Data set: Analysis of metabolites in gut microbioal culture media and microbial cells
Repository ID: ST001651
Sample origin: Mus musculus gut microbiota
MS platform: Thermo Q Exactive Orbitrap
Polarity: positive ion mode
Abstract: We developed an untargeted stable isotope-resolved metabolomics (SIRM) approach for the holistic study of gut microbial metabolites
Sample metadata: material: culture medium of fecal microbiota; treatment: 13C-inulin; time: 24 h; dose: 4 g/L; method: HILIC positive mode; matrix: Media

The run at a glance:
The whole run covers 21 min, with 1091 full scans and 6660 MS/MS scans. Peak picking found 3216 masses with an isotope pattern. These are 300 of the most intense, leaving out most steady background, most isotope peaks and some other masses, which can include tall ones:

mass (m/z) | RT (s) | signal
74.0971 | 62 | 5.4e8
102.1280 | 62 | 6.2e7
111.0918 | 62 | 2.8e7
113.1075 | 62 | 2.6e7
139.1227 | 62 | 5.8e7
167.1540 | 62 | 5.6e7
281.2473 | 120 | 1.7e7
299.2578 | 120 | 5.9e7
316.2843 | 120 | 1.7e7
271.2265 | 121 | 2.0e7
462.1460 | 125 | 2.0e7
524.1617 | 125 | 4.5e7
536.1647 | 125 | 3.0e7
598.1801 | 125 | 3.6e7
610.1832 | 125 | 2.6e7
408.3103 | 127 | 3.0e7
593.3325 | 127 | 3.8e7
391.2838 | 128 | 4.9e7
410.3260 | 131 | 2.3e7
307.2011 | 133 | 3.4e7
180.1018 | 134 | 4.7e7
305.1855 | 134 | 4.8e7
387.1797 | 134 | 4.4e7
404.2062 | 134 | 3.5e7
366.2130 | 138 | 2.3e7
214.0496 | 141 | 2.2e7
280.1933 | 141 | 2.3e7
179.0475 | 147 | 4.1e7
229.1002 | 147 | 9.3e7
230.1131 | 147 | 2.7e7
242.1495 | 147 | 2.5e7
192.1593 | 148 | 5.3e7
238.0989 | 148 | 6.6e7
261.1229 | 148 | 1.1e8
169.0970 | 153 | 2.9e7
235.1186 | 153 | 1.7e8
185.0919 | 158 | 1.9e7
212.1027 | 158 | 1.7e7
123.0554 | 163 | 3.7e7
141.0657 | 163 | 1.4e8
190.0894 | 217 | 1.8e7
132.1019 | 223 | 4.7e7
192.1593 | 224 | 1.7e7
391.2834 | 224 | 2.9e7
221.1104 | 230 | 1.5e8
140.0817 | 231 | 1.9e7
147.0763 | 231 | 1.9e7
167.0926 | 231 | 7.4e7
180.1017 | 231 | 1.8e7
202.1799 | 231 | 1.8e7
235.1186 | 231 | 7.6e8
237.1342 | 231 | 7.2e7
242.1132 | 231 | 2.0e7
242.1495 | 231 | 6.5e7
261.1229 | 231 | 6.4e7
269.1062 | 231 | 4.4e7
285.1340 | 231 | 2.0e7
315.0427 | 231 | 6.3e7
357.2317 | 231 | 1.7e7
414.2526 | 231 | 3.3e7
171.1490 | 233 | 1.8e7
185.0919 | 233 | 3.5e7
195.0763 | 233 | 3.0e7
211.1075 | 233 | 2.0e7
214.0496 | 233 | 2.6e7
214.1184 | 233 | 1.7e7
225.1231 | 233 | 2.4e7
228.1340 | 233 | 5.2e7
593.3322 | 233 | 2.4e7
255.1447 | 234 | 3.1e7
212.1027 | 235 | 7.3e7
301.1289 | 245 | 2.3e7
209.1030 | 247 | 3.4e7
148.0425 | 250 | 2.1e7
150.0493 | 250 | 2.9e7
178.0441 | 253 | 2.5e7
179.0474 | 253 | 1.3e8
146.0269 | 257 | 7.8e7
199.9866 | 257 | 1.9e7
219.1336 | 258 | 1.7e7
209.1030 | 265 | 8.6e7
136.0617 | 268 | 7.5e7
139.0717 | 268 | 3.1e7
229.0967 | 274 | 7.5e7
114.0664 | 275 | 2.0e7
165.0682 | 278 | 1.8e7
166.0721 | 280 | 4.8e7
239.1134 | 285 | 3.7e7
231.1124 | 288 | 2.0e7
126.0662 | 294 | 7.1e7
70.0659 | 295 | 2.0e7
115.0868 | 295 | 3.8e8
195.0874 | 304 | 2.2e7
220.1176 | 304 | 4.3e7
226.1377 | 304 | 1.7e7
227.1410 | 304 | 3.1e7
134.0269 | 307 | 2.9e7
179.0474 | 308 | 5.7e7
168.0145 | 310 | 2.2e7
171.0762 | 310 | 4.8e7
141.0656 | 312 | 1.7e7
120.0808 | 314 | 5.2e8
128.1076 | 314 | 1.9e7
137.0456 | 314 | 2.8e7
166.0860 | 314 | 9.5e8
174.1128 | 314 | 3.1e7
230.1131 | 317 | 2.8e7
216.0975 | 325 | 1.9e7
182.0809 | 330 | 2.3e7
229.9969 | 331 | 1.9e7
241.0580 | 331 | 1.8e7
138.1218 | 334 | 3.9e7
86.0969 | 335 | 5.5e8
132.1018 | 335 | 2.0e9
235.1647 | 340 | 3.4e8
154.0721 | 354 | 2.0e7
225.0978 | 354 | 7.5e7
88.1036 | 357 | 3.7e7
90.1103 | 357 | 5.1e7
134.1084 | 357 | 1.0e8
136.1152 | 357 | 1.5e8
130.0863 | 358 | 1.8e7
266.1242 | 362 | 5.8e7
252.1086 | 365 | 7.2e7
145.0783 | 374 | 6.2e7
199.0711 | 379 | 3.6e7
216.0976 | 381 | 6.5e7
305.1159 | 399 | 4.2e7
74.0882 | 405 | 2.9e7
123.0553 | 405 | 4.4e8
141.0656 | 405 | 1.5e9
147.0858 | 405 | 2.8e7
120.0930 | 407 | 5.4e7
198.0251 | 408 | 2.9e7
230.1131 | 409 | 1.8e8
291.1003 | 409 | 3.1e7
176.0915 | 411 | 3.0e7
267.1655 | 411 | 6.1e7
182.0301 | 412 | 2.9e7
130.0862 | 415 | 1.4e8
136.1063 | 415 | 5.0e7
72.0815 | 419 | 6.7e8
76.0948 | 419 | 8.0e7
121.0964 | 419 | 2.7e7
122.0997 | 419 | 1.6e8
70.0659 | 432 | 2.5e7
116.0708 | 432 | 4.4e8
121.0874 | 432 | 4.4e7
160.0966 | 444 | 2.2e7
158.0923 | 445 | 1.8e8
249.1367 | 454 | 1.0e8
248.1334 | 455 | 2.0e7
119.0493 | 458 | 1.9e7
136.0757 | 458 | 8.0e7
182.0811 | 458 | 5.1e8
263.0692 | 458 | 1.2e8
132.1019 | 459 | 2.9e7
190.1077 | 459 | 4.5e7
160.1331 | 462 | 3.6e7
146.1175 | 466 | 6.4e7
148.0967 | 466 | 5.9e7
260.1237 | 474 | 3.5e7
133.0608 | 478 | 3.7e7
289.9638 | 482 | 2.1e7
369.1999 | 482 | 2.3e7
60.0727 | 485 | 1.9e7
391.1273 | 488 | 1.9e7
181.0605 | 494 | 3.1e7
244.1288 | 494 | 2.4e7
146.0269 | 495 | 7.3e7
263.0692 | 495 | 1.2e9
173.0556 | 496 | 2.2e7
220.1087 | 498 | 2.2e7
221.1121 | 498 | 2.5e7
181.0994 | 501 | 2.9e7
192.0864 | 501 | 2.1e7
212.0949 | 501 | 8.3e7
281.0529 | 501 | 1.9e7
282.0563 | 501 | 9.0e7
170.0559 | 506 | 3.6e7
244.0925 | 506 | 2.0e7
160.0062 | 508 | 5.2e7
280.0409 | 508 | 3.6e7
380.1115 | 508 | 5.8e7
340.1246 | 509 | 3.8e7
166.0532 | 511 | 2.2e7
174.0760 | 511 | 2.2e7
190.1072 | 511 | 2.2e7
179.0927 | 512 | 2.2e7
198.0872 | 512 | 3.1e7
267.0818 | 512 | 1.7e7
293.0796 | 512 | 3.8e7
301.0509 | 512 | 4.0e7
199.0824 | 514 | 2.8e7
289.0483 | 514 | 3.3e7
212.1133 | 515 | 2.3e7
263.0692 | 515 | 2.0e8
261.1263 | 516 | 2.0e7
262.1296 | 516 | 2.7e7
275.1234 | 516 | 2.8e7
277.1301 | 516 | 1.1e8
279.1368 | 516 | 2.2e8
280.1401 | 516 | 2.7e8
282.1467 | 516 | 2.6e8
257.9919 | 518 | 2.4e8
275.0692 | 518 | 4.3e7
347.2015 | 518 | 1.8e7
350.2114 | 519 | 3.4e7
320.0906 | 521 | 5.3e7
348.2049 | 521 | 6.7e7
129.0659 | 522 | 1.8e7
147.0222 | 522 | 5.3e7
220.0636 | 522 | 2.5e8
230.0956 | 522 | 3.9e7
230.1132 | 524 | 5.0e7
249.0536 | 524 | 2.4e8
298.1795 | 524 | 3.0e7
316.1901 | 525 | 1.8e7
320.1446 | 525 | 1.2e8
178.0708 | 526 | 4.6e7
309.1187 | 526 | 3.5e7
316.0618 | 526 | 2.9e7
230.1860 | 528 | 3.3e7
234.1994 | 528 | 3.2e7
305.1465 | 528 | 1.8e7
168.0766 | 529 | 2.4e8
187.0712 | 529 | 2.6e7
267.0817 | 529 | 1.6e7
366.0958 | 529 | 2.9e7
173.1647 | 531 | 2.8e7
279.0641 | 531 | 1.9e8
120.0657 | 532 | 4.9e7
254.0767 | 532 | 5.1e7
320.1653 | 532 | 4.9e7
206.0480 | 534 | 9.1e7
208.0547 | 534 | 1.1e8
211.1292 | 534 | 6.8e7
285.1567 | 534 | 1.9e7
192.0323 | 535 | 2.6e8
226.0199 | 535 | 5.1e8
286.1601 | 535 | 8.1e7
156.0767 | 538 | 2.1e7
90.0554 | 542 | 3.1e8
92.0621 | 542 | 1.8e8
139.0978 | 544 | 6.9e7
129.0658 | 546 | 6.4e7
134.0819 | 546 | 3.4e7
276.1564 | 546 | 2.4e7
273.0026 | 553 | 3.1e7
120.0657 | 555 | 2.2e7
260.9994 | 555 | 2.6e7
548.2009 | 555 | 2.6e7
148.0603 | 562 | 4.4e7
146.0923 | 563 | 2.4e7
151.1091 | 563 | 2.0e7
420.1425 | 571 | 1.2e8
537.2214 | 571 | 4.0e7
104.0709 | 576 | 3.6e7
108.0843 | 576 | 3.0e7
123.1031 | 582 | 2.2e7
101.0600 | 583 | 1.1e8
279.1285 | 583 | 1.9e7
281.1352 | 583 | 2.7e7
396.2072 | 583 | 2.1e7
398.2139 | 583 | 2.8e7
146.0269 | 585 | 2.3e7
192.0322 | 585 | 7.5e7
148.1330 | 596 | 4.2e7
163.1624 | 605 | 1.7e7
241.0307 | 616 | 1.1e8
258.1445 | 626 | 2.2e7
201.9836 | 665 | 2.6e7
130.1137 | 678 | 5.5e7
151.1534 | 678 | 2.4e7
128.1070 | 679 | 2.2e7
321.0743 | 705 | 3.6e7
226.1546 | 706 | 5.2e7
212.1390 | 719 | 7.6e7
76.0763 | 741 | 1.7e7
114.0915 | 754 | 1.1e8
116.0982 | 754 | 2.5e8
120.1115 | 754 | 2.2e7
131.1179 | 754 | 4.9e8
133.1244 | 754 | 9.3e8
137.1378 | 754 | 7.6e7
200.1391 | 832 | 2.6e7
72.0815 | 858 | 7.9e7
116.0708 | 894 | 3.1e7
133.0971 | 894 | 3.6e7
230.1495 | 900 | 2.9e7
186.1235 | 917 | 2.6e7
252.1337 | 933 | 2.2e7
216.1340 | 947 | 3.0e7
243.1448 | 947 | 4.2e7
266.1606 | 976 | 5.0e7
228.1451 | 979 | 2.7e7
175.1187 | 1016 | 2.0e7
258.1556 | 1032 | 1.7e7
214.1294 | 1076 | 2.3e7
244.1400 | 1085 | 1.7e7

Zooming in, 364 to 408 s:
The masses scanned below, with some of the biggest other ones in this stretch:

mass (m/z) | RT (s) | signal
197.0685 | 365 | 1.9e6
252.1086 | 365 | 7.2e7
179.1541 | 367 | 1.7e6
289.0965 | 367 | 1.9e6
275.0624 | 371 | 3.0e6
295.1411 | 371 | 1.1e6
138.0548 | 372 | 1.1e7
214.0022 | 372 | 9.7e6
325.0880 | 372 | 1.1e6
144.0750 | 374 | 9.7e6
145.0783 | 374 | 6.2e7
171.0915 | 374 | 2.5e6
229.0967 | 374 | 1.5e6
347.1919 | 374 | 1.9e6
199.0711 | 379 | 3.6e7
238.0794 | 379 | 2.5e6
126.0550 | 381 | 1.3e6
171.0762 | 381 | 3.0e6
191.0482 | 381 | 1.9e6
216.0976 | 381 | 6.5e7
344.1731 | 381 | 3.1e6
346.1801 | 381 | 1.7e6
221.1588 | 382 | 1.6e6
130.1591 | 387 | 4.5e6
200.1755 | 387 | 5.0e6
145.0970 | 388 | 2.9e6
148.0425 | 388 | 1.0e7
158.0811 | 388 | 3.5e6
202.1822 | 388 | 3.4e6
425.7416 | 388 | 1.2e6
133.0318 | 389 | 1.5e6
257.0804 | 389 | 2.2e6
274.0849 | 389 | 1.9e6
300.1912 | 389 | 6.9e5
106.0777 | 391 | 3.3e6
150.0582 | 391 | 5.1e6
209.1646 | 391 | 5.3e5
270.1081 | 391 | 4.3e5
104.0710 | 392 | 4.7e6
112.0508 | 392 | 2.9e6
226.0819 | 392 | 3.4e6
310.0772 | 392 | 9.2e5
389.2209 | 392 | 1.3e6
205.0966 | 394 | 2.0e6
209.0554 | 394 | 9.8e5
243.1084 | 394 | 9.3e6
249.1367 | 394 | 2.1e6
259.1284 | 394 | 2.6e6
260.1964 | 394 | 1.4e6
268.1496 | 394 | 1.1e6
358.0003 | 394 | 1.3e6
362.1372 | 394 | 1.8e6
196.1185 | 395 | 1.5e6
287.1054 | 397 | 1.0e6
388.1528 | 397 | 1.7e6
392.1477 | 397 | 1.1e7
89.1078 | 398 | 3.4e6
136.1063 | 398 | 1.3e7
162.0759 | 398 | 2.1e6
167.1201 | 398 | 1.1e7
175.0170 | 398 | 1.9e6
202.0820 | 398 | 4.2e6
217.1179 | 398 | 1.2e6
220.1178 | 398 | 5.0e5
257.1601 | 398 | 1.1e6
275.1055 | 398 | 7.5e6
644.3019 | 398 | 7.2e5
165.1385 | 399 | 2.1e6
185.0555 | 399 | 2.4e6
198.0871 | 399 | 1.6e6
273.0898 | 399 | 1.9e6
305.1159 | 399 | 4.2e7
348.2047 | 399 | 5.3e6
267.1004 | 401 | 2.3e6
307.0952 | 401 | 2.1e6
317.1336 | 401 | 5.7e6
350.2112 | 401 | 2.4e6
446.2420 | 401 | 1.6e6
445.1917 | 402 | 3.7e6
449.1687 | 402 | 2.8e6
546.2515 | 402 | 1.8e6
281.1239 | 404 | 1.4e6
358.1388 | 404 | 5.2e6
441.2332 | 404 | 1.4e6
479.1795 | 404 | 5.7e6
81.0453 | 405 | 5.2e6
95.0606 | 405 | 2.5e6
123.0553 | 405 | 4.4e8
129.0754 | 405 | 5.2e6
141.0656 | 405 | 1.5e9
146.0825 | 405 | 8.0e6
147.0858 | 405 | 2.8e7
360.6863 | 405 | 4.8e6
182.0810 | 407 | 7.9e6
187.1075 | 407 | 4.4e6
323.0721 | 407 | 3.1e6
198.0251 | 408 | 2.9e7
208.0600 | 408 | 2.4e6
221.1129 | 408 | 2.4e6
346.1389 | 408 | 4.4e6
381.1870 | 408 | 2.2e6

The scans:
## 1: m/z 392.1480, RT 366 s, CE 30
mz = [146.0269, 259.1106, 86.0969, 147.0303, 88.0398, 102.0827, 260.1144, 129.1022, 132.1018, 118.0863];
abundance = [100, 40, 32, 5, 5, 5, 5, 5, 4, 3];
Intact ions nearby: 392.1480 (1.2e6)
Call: Ion formula probably C15H26N3O7S+. Estimated probability 0.51.
Assigned peaks:
  259.1106 C11H19N2O3S+
  146.0269 C5H8NO2S+
  132.1018 C6H14NO2+
  129.1022 C6H13N2O+
  88.0398 C3H6NO2+
  86.0969 C5H12N+

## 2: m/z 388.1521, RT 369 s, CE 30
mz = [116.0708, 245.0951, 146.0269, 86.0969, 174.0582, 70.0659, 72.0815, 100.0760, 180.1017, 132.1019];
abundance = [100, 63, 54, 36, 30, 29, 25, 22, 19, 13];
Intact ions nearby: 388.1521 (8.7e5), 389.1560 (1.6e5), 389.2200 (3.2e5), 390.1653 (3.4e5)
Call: Low-mass fragments fit 132.1019 C6H14NO2+, 116.0708 C5H10NO2+, 100.0760 C5H10NO+, 86.0969 C5H12N+, 72.0815 C4H10N+, 70.0659 C4H8N+.

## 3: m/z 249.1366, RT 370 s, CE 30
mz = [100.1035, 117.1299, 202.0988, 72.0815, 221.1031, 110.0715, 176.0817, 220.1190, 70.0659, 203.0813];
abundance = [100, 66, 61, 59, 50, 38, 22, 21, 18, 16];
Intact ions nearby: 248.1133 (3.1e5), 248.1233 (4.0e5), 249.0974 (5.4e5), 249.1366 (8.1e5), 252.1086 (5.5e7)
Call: Low-mass fragments fit 110.0715 C5H8N3+, 72.0815 C4H10N+.

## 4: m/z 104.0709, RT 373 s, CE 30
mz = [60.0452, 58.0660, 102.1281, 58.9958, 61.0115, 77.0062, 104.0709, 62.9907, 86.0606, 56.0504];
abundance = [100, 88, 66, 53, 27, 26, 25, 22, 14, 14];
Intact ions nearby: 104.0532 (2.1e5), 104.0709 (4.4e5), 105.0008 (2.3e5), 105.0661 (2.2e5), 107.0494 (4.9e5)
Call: The ion is C4H10NO2+.

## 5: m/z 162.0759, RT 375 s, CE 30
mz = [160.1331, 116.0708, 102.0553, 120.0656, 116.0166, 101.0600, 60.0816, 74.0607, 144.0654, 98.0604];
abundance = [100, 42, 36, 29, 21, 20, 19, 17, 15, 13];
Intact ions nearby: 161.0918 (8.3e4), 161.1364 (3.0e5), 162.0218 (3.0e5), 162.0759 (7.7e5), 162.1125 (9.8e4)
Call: Ion C6H12NO4+, likely [M+H]+ of C6H11NO4; structure open. Estimated probability 0.99. Class: Carboxylic acids and derivatives.
Assigned peaks:
  144.0654 C6H10NO3+
  120.0656 C4H10NO3+
  116.0708 C5H10NO2+
  102.0553 C4H8NO2+
  101.0600 C5H9O2+
  98.0604 C5H8NO+
  74.0607 C3H8NO+
  60.0816 C3H10N+

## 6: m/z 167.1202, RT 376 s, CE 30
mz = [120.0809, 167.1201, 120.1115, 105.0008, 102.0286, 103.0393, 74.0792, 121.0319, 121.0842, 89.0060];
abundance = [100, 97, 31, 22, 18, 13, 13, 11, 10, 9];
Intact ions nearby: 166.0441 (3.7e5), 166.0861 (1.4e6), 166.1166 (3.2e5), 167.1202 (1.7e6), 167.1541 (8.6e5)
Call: No annotation.

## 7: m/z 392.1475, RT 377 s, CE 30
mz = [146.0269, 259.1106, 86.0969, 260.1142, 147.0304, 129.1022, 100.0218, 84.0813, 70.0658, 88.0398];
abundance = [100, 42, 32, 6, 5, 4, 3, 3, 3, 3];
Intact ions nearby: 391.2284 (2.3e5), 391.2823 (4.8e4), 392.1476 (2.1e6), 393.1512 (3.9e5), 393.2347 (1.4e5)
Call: Ion formula probably C15H26N3O7S+. Estimated probability 0.51.
Assigned peaks:
  259.1106 C11H19N2O3S+
  146.0269 C5H8NO2S+
  129.1022 C6H13N2O+
  86.0969 C5H12N+

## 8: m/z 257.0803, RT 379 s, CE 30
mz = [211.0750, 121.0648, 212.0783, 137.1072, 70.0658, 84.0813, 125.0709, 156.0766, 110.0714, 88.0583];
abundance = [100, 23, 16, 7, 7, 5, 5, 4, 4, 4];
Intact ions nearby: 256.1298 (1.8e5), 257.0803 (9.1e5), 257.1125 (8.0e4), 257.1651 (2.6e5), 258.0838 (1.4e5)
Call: Losses from the precursor: CH2O2 to 211.0750. Low-mass fragments fit 137.1072 C8H13N2+, 121.0648 C8H9O+, 84.0813 C5H10N+, 70.0658 C4H8N+.

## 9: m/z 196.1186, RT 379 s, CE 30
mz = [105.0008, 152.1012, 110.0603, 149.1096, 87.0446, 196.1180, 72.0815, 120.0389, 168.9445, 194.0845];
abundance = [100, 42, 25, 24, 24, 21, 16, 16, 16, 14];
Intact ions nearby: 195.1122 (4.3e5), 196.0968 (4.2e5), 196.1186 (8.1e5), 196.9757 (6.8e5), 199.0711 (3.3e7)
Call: Low-mass fragments fit 72.0815 C4H10N+.

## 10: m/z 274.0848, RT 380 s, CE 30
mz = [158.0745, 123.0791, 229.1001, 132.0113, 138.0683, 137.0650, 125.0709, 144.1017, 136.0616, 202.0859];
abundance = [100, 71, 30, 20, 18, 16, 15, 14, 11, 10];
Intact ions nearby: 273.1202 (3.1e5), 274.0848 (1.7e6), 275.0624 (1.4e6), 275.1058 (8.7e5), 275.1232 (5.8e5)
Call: Low-mass fragments fit 136.0616 C5H6N5+, 125.0709 C6H9N2O+.

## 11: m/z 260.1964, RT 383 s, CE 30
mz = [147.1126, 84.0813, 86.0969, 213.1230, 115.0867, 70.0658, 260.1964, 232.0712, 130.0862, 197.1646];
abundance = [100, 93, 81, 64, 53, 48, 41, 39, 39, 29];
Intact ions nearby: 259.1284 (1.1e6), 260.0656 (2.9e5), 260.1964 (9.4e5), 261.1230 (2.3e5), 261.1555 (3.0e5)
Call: Ion C12H26N3O3+, likely [M+H]+ of C12H25N3O3; structure open. Estimated probability 0.98. Class: Carboxylic acids and derivatives.
Assigned peaks:
  260.1964 C12H26N3O3+ precursor
  197.1646 C11H21N2O+
  147.1126 C6H15N2O2+
  130.0862 C6H12NO2+
  115.0867 C5H11N2O+
  86.0969 C5H12N+
  84.0813 C5H10N+
  70.0658 C4H8N+

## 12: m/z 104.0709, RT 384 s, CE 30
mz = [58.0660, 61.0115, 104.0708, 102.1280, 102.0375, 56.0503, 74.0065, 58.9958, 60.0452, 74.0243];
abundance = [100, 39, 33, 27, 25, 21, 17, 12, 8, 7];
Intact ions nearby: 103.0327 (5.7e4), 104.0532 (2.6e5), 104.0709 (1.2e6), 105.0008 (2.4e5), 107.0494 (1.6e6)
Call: The ion is C4H10NO2+. Estimated probability 1.00.
Assigned peaks:
  104.0708 C4H10NO2+ precursor
  74.0243 C2H4NO2+
  60.0452 C2H6NO+
  58.0660 C3H8N+
  56.0503 C3H6N+

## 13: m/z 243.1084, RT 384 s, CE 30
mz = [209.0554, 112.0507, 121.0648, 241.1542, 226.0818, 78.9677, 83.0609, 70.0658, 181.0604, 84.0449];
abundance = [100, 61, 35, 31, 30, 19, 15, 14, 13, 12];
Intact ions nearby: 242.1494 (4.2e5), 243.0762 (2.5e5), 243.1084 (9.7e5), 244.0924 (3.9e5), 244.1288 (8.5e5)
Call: The ion is C9H15N4O4+. Estimated probability 0.95.
Assigned peaks:
  226.0818 C9H12N3O4+
  181.0604 C8H9N2O3+
  112.0507 C4H6N3O+
  84.0449 C4H6NO+
  83.0609 C4H7N2+
  70.0658 C4H8N+

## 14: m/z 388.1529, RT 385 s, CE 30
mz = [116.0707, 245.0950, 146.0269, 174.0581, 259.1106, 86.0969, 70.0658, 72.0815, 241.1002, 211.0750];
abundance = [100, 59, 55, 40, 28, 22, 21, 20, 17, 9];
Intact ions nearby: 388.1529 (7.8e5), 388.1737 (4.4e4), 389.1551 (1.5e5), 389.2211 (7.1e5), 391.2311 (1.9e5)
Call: Candidate ion formulas, none certain: C16H26N3O6S+ 0.40. Losses from the precursor: C5H7NO3 to 259.1106. Low-mass fragments fit 116.0707 C5H10NO2+, 86.0969 C5H12N+, 72.0815 C4H10N+, 70.0658 C4H8N+.

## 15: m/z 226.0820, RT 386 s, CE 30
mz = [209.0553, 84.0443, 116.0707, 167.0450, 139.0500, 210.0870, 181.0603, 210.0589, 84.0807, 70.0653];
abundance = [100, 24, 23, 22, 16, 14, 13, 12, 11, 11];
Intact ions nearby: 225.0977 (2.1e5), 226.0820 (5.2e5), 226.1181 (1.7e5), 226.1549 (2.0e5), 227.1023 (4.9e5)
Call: Elutes with scan 13, and the two masses fit one molecule, C9H11N3O4, as [M+NH4]+ there and [M+H]+ here. The ion is then C9H12N3O4+.
Assigned peaks:
  209.0553 C9H9N2O4+
  181.0603 C8H9N2O3+
  167.0450 C7H7N2O3+
  139.0500 C6H7N2O2+
  116.0707 C5H10NO2+
  84.0807 C5H10N+
  84.0443 C4H6NO+
  70.0653 C4H8N+

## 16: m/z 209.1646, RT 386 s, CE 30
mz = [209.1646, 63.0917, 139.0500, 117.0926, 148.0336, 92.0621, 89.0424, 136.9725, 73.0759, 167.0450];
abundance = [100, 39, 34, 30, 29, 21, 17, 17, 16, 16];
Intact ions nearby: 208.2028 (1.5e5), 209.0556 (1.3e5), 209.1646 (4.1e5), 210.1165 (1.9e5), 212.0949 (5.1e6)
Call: Low-mass fragments fit 73.0759 C3H9N2+.

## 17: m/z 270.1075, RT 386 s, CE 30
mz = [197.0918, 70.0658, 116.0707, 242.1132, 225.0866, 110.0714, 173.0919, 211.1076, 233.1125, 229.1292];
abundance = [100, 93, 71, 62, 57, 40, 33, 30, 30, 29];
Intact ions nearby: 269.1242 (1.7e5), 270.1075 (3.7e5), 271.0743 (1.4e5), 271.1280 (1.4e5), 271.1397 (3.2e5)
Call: Candidate ion formulas, none certain: C11H16N3O5+ 0.71. The first would be C11H15N3O5 as [M+H]+. Assuming C11H16N3O5+: assigned product ions: 242.1132 C10H16N3O4+, 225.0866 C10H13N2O4+, 211.1076 C10H15N2O3+, 197.0918 C9H13N2O3+, 173.0919 C7H13N2O3+, 116.0707 C5H10NO2+, 110.0714 C5H8N3+, 70.0658 C4H8N+. Losses from the precursor: CO to 242.1132, CH3NO to 225.0866.

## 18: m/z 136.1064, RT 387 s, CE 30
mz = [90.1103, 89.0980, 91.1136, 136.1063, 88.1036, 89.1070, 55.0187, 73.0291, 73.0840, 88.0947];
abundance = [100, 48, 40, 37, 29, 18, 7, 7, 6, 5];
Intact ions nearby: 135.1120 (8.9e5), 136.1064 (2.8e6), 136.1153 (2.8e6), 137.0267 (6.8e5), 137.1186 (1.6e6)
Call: Low-mass fragments fit 89.1070 C4H13N2+. The spectrum may be mixed.

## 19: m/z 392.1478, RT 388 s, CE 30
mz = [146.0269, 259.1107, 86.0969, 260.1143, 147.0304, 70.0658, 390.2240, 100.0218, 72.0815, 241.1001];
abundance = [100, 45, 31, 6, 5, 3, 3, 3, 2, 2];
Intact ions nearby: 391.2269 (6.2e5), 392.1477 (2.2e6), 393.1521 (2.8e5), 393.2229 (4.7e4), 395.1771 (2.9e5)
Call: Ion formula probably C15H26N3O7S+. Estimated probability 0.51.
Assigned peaks:
  259.1107 C11H19N2O3S+
  146.0269 C5H8NO2S+
  86.0969 C5H12N+

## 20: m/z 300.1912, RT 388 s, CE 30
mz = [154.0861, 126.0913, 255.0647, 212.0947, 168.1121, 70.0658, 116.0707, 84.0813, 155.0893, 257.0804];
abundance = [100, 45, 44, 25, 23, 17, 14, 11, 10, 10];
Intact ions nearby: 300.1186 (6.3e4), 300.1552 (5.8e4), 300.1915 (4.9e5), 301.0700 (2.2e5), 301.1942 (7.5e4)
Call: Ion formula probably C14H26N3O4+. Estimated probability 0.63. Class: Carboxylic acids and derivatives.
Assigned peaks:
  154.0861 C8H12NO2+
  126.0913 C7H12NO+
  116.0707 C5H10NO2+
  84.0813 C5H10N+
  70.0658 C4H8N+

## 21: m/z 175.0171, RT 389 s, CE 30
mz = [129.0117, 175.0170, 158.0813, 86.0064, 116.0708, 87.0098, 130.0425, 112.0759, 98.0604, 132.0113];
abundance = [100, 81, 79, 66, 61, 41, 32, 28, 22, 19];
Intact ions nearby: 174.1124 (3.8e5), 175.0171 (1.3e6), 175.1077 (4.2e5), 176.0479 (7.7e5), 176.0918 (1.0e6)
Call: Ion formula probably C5H7N2O3S+.

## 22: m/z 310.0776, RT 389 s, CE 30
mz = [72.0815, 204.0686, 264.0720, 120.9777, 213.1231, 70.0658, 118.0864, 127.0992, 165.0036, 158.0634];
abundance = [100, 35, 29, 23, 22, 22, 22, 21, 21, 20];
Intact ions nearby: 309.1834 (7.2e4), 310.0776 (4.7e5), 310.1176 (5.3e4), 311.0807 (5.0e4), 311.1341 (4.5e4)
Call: Ion formula probably C11H20NO5S2+. Estimated probability 0.60.
Assigned peaks:
  264.0720 C10H18NO3S2+
  204.0686 C8H14NO3S+
  165.0036 C5H9O2S2+
  158.0634 C7H12NOS+
  120.9777 C3H5OS2+
  118.0864 C5H12NO2+
  72.0815 C4H10N+
  70.0658 C4H8N+

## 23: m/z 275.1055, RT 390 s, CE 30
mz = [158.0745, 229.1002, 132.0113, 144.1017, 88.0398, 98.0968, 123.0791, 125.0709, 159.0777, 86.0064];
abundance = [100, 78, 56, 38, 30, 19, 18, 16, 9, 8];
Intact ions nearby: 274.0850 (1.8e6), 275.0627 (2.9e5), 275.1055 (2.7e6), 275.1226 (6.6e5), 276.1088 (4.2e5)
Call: Ion formula probably C11H19N2O4S+. Another ion of the same compound would help confirm this. Estimated probability 0.82.
Assigned peaks:
  229.1002 C10H17N2O2S+
  144.1017 C7H14NO2+
  132.0113 C4H6NO2S+
  125.0709 C6H9N2O+
  98.0968 C6H12N+
  88.0398 C3H6NO2+
  86.0064 C3H4NS+

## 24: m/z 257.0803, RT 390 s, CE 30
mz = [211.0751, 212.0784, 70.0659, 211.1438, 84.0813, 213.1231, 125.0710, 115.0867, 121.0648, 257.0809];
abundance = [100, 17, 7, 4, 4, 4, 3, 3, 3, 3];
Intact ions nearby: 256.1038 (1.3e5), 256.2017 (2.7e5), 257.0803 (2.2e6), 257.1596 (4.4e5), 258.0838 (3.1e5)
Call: Ion formula probably C15H13O4+. The call may need more than this one scan. Estimated probability 0.59.
Assigned peaks:
  257.0809 C15H13O4+ precursor
  211.0751 C14H11O2+

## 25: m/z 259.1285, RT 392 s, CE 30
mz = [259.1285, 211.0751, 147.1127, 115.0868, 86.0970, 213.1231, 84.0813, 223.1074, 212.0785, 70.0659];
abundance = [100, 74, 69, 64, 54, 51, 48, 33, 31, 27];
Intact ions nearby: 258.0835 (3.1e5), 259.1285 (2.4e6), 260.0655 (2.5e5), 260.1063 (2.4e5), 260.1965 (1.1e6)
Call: Ion C11H19N2O5+, likely [M+H]+ of C11H18N2O5; structure open. Estimated probability 0.81. Class: Carboxylic acids and derivatives.
Assigned peaks:
  259.1285 C11H19N2O5+ precursor
  223.1074 C11H15N2O3+
  213.1231 C10H17N2O3+
  147.1127 C6H15N2O2+
  115.0868 C5H11N2O+
  86.0970 C5H12N+
  84.0813 C5H10N+
  70.0659 C4H8N+

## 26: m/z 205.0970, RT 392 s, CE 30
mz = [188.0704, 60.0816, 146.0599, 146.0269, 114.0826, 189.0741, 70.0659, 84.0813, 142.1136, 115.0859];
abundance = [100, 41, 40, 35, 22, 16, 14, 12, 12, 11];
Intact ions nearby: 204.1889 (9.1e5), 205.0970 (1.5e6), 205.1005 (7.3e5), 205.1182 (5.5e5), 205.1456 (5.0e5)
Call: The ion is C11H13N2O2+. Estimated probability 1.00.
Assigned peaks:
  188.0704 C11H10NO2+
  146.0599 C9H8NO+
  84.0813 C5H10N+
  70.0659 C4H8N+
Ranked candidates for C11H12N2O2 [M+H]+:
  0.31 Tryptophan, NC(Cc1c[nH]c2ccccc12)C(=O)O
  0.69 other

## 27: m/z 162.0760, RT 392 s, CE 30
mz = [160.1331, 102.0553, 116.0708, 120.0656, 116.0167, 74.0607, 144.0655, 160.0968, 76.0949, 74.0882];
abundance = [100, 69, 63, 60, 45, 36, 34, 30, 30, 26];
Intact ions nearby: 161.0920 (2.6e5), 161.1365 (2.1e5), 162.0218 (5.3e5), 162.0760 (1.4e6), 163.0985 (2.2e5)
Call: Ion C6H12NO4+, likely [M+H]+ of C6H11NO4; structure open. Estimated probability 0.99. Class: Carboxylic acids and derivatives.
Assigned peaks:
  144.0655 C6H10NO3+
  120.0656 C4H10NO3+
  116.0708 C5H10NO2+
  102.0553 C4H8NO2+
  74.0607 C3H8NO+

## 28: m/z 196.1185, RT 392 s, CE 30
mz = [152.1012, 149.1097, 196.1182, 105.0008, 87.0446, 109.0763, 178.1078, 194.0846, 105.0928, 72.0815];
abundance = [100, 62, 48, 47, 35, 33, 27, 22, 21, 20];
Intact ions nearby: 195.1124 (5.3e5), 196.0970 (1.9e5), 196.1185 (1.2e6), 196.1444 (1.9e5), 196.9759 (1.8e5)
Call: Losses from the precursor: H2O to 178.1078. Low-mass fragments fit 109.0763 C6H9N2+, 72.0815 C4H10N+.

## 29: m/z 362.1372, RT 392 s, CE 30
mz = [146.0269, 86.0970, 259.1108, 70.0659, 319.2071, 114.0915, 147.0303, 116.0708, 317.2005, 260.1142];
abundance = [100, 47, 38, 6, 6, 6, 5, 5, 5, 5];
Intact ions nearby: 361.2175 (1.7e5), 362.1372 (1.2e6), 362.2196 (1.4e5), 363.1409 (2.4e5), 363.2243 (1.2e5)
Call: Candidate ion formulas, none certain: C14H24N3O6S+ 0.40. Low-mass fragments fit 116.0708 C5H10NO2+, 114.0915 C6H12NO+, 86.0970 C5H12N+, 70.0659 C4H8N+.

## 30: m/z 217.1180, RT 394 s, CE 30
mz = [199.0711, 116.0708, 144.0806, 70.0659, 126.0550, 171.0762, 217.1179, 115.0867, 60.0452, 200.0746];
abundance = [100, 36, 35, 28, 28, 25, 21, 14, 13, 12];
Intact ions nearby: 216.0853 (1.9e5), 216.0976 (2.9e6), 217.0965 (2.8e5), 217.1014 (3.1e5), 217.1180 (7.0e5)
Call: Ion formula probably C9H17N2O4+. The spectrum may be mixed.

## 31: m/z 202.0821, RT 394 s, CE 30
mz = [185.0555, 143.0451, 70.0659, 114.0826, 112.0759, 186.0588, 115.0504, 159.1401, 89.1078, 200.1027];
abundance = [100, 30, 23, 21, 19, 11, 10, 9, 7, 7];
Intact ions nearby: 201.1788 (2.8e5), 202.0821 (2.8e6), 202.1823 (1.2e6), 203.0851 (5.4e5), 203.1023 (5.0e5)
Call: The ion is C7H12N3O4+. Estimated probability 1.00.
Assigned peaks:
  185.0555 C7H9N2O4+
  143.0451 C5H7N2O3+
  115.0504 C4H7N2O2+
  112.0759 C6H10NO+
  70.0659 C4H8N+

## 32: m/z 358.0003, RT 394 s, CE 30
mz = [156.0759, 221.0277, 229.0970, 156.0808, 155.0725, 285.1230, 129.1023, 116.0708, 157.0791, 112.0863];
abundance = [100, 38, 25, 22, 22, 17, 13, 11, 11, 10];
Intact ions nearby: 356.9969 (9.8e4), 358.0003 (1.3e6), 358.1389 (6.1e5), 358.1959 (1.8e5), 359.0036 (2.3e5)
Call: Low-mass fragments fit 156.0808 C11H10N+, 129.1023 C6H13N2O+, 116.0708 C5H10NO2+.

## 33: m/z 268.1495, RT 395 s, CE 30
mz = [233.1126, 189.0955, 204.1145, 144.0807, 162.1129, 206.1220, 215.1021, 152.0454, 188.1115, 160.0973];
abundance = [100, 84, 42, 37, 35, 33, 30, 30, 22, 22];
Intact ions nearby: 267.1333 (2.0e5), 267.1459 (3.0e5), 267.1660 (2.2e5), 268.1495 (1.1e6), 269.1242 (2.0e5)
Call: Losses from the precursor: H2O + NH3 to 233.1126. Low-mass fragments fit 162.1129 C7H16NO3+, 160.0973 C7H14NO3+.

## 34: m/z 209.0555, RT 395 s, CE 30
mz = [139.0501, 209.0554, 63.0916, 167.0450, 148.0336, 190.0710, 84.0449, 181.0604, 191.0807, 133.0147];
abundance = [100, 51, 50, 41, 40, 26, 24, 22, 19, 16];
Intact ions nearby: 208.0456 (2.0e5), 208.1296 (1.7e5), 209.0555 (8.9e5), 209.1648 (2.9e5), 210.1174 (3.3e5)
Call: Appears at about the same time as scan 13, and together they fit one molecule, C9H11N3O4, as [M+NH4]+ there and [M+H-NH3]+ here. So this ion is probably C9H9N2O4+.

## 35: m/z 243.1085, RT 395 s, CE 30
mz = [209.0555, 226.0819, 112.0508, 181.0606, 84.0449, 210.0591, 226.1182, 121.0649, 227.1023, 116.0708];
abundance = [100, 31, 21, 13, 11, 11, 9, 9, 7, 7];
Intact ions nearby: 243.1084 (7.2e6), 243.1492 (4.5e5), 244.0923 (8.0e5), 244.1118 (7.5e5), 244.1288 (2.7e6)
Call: The ion is C9H15N4O4+. Some main peaks are unassigned, so the spectrum may be mixed.

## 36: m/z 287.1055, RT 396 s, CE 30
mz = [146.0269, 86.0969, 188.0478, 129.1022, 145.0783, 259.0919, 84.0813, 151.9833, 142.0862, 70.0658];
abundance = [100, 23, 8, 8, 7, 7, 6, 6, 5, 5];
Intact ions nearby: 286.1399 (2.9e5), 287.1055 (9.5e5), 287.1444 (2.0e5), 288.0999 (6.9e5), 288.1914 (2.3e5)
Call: Ion formula probably C12H19N2O4S+. Estimated probability 0.60. Class: Carboxylic acids and derivatives.
Assigned peaks:
  146.0269 C5H8NO2S+
  142.0862 C7H12NO2+
  129.1022 C6H13N2O+
  86.0969 C5H12N+
  84.0813 C5H10N+
  70.0658 C4H8N+

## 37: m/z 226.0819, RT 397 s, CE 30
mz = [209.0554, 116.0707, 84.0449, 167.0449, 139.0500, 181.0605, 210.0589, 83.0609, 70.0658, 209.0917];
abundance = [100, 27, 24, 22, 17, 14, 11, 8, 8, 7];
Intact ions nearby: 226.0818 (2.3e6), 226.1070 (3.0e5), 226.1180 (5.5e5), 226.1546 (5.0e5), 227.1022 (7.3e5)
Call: This mass peaks at the same time as that of scan 13, and together they fit one molecule, C9H11N3O4, as [M+NH4]+ there and [M+H]+ here. That would make the ion C9H12N3O4+.
Assigned peaks:
  209.0554 C9H9N2O4+
  181.0605 C8H9N2O3+
  167.0449 C7H7N2O3+
  139.0500 C6H7N2O2+
  116.0707 C5H10NO2+
  84.0449 C4H6NO+
  83.0609 C4H7N2+
  70.0658 C4H8N+

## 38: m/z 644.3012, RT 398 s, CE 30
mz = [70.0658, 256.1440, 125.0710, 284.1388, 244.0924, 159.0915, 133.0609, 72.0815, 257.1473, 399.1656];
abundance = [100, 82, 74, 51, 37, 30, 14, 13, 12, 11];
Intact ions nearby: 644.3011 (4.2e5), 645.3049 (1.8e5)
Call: Ion C30H42N7O9+, likely [M+H]+ of C30H41N7O9; structure open. Estimated probability 0.87.
Assigned peaks:
  284.1388 C16H18N3O2+
  256.1440 C15H18N3O+
  244.0924 C9H14N3O5+
  159.0915 C10H11N2+
  133.0609 C4H9N2O3+
  125.0710 C6H9N2O+
  72.0815 C4H10N+
  70.0658 C4H8N+
Ranked candidates for C30H41N7O9 [M+H]+:
  0.19 CC(C)C(NC(=O)C(CCC(N)=O)NC(=O)C(CC(=O)O)NC(=O)C(Cc1c[nH]c2ccccc12)NC(=O)C1CCCN1)C(=O)O (in silico)
  0.81 other

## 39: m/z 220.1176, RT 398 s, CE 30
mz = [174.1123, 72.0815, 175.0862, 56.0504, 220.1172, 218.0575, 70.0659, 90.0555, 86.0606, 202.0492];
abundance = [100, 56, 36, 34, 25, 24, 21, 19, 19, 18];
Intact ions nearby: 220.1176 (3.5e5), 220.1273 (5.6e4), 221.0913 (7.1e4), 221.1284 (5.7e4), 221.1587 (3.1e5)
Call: Ion C9H18NO5+, likely [M+H]+ of C9H17NO5; structure open. Estimated probability 0.97. Class: Carboxylic acids and derivatives.
Assigned peaks:
  220.1172 C9H18NO5+ precursor
  174.1123 C8H16NO3+
  90.0555 C3H8NO2+
  86.0606 C4H8NO+
  72.0815 C4H10N+
  70.0659 C4H8N+
  56.0504 C3H6N+
Ranked candidates for C9H17NO5 [M+H]+:
  0.20 CC(C)C(NC(C(=O)O)C(C)O)C(=O)O
  0.80 other

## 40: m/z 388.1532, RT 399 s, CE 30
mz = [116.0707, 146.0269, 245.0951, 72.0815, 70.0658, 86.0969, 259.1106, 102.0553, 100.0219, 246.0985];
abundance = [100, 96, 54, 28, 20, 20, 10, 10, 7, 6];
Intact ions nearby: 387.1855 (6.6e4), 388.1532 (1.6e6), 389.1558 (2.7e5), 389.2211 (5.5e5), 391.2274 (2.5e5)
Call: Candidate ion formulas, none certain: C16H26N3O6S+ 0.46. Losses from the precursor: C5H7NO3 to 259.1106. Low-mass fragments fit 116.0707 C5H10NO2+, 102.0553 C4H8NO2+, 86.0969 C5H12N+, 72.0815 C4H10N+, 70.0658 C4H8N+.

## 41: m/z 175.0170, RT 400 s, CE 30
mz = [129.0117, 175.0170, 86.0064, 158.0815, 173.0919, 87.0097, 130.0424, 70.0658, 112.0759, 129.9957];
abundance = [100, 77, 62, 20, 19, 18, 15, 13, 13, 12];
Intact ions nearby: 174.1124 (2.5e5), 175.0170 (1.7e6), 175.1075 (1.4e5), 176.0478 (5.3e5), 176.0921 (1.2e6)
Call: Ion formula probably C5H7N2O3S+. Estimated probability 0.65.
Assigned peaks:
  175.0170 C5H7N2O3S+ precursor
  129.9957 C4H4NO2S+
  129.0117 C4H5N2OS+
  86.0064 C3H4NS+

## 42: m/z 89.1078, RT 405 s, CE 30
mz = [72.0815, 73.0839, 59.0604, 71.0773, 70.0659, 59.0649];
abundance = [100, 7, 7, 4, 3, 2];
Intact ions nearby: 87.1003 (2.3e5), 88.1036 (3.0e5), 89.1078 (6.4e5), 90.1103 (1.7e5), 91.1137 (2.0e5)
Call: Losses from the precursor: NH3 to 72.0815. Low-mass fragments fit 72.0815 C4H10N+, 59.0604 C2H7N2+.

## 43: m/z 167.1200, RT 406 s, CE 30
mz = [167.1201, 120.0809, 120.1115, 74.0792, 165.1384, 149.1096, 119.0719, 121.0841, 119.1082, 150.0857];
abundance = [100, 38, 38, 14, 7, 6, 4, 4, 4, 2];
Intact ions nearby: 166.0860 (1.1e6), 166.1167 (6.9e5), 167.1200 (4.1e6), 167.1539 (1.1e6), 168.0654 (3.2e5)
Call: Losses from the precursor: H2O to 149.1096.

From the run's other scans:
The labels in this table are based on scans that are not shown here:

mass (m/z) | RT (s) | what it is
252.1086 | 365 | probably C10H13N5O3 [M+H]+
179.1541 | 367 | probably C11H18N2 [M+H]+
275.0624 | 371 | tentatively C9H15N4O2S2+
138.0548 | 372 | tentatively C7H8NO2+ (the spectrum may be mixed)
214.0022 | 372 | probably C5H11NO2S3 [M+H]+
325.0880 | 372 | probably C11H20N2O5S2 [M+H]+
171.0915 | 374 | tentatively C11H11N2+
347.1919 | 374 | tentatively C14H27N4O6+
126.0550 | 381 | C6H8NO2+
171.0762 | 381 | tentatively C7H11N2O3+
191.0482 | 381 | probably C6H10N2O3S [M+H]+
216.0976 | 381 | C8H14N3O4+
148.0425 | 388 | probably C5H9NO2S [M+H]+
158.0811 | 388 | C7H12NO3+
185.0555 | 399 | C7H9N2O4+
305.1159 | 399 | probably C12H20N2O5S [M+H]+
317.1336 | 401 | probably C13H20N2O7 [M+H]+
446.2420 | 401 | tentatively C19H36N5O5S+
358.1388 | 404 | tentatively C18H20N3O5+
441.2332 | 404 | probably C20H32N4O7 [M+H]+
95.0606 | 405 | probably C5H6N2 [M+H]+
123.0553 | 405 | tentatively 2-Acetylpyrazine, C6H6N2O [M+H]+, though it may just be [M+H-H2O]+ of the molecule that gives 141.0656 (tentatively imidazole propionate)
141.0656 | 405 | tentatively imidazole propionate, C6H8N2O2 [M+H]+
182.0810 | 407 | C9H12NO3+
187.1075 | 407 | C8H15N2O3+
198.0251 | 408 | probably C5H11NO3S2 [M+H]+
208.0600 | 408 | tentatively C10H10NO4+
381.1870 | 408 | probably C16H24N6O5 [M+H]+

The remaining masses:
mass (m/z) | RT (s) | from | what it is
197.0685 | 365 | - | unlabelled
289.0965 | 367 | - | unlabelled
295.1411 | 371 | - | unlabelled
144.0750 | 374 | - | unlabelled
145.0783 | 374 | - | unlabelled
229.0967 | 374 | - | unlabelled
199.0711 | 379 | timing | probably [M+H-NH3]+ of the molecule that gives 216.0976 (C8H13N3O4)
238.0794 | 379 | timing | probably [M+Na]+ of the molecule that gives 216.0976 (C8H13N3O4)
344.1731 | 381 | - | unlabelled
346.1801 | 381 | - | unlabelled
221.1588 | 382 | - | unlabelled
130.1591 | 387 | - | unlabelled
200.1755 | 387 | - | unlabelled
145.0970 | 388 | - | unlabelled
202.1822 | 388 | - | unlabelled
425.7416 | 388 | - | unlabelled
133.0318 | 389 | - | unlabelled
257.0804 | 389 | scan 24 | tentatively C15H13O4+
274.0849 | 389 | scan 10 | unlabelled
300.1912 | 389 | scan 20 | tentatively C14H26N3O4+
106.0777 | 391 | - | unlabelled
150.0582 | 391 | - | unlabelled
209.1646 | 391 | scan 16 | unlabelled
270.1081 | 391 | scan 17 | unlabelled
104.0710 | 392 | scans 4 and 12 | probably C4H10NO2+
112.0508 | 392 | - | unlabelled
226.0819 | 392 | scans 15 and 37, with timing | probably [M+H]+ of the molecule that gives 243.1084 (C9H11N3O4)
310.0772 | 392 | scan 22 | tentatively C11H20NO5S2+
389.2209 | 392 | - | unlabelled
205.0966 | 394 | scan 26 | C11H13N2O2+
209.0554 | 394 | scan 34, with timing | probably [M+H-NH3]+ of the molecule that gives 243.1084 (C9H11N3O4)
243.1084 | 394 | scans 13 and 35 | C9H15N4O4+, which with 226.0819 and 209.0554 fits [M+NH4]+ of C9H11N3O4
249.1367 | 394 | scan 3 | unlabelled
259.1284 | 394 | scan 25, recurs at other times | probably C11H18N2O5 [M+H]+ (perhaps background, or a peak's tail)
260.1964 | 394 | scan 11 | probably C12H25N3O3 [M+H]+
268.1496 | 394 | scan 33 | unlabelled
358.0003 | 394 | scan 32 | unlabelled
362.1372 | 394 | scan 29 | unlabelled
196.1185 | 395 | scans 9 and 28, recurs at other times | unlabelled (perhaps background, or a peak's tail)
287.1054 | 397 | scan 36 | tentatively C12H19N2O4S+
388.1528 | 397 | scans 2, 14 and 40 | unlabelled
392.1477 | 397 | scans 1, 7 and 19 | tentatively C15H26N3O7S+
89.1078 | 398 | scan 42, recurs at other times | unlabelled (perhaps background, or a peak's tail)
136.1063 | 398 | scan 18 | unlabelled
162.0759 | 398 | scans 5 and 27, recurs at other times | probably C6H11NO4 [M+H]+ (perhaps background, or a peak's tail)
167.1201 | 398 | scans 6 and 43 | unlabelled
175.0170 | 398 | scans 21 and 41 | tentatively C5H7N2O3S+
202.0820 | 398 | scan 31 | C7H12N3O4+
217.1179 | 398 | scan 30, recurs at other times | tentatively C9H17N2O4+ (the spectrum may be mixed) (perhaps background, or a peak's tail)
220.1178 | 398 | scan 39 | probably C9H17NO5 [M+H]+
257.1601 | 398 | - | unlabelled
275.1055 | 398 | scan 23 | tentatively C11H19N2O4S+
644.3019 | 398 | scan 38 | probably C30H41N7O9 [M+H]+
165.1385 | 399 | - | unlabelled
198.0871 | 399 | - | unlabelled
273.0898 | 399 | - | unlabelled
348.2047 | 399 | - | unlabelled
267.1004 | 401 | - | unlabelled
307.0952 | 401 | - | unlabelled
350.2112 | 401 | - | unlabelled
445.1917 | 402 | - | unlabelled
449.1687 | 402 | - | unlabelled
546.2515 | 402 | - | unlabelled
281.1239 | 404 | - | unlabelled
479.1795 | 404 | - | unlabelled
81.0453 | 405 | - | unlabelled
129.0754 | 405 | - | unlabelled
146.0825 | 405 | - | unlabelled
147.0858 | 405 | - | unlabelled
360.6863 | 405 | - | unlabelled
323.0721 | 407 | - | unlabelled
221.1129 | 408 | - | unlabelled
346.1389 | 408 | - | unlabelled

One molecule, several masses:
- At 381 s, 3 masses probably come from one molecule, C8H13N3O4: 216.0976 [M+H]+, 238.0794 [M+Na]+ and 199.0711 [M+H-NH3]+.
- At 394 s, 3 masses probably come from one molecule, C9H11N3O4: 243.1084 [M+NH4]+, 226.0819 [M+H]+ and 209.0554 [M+H-NH3]+.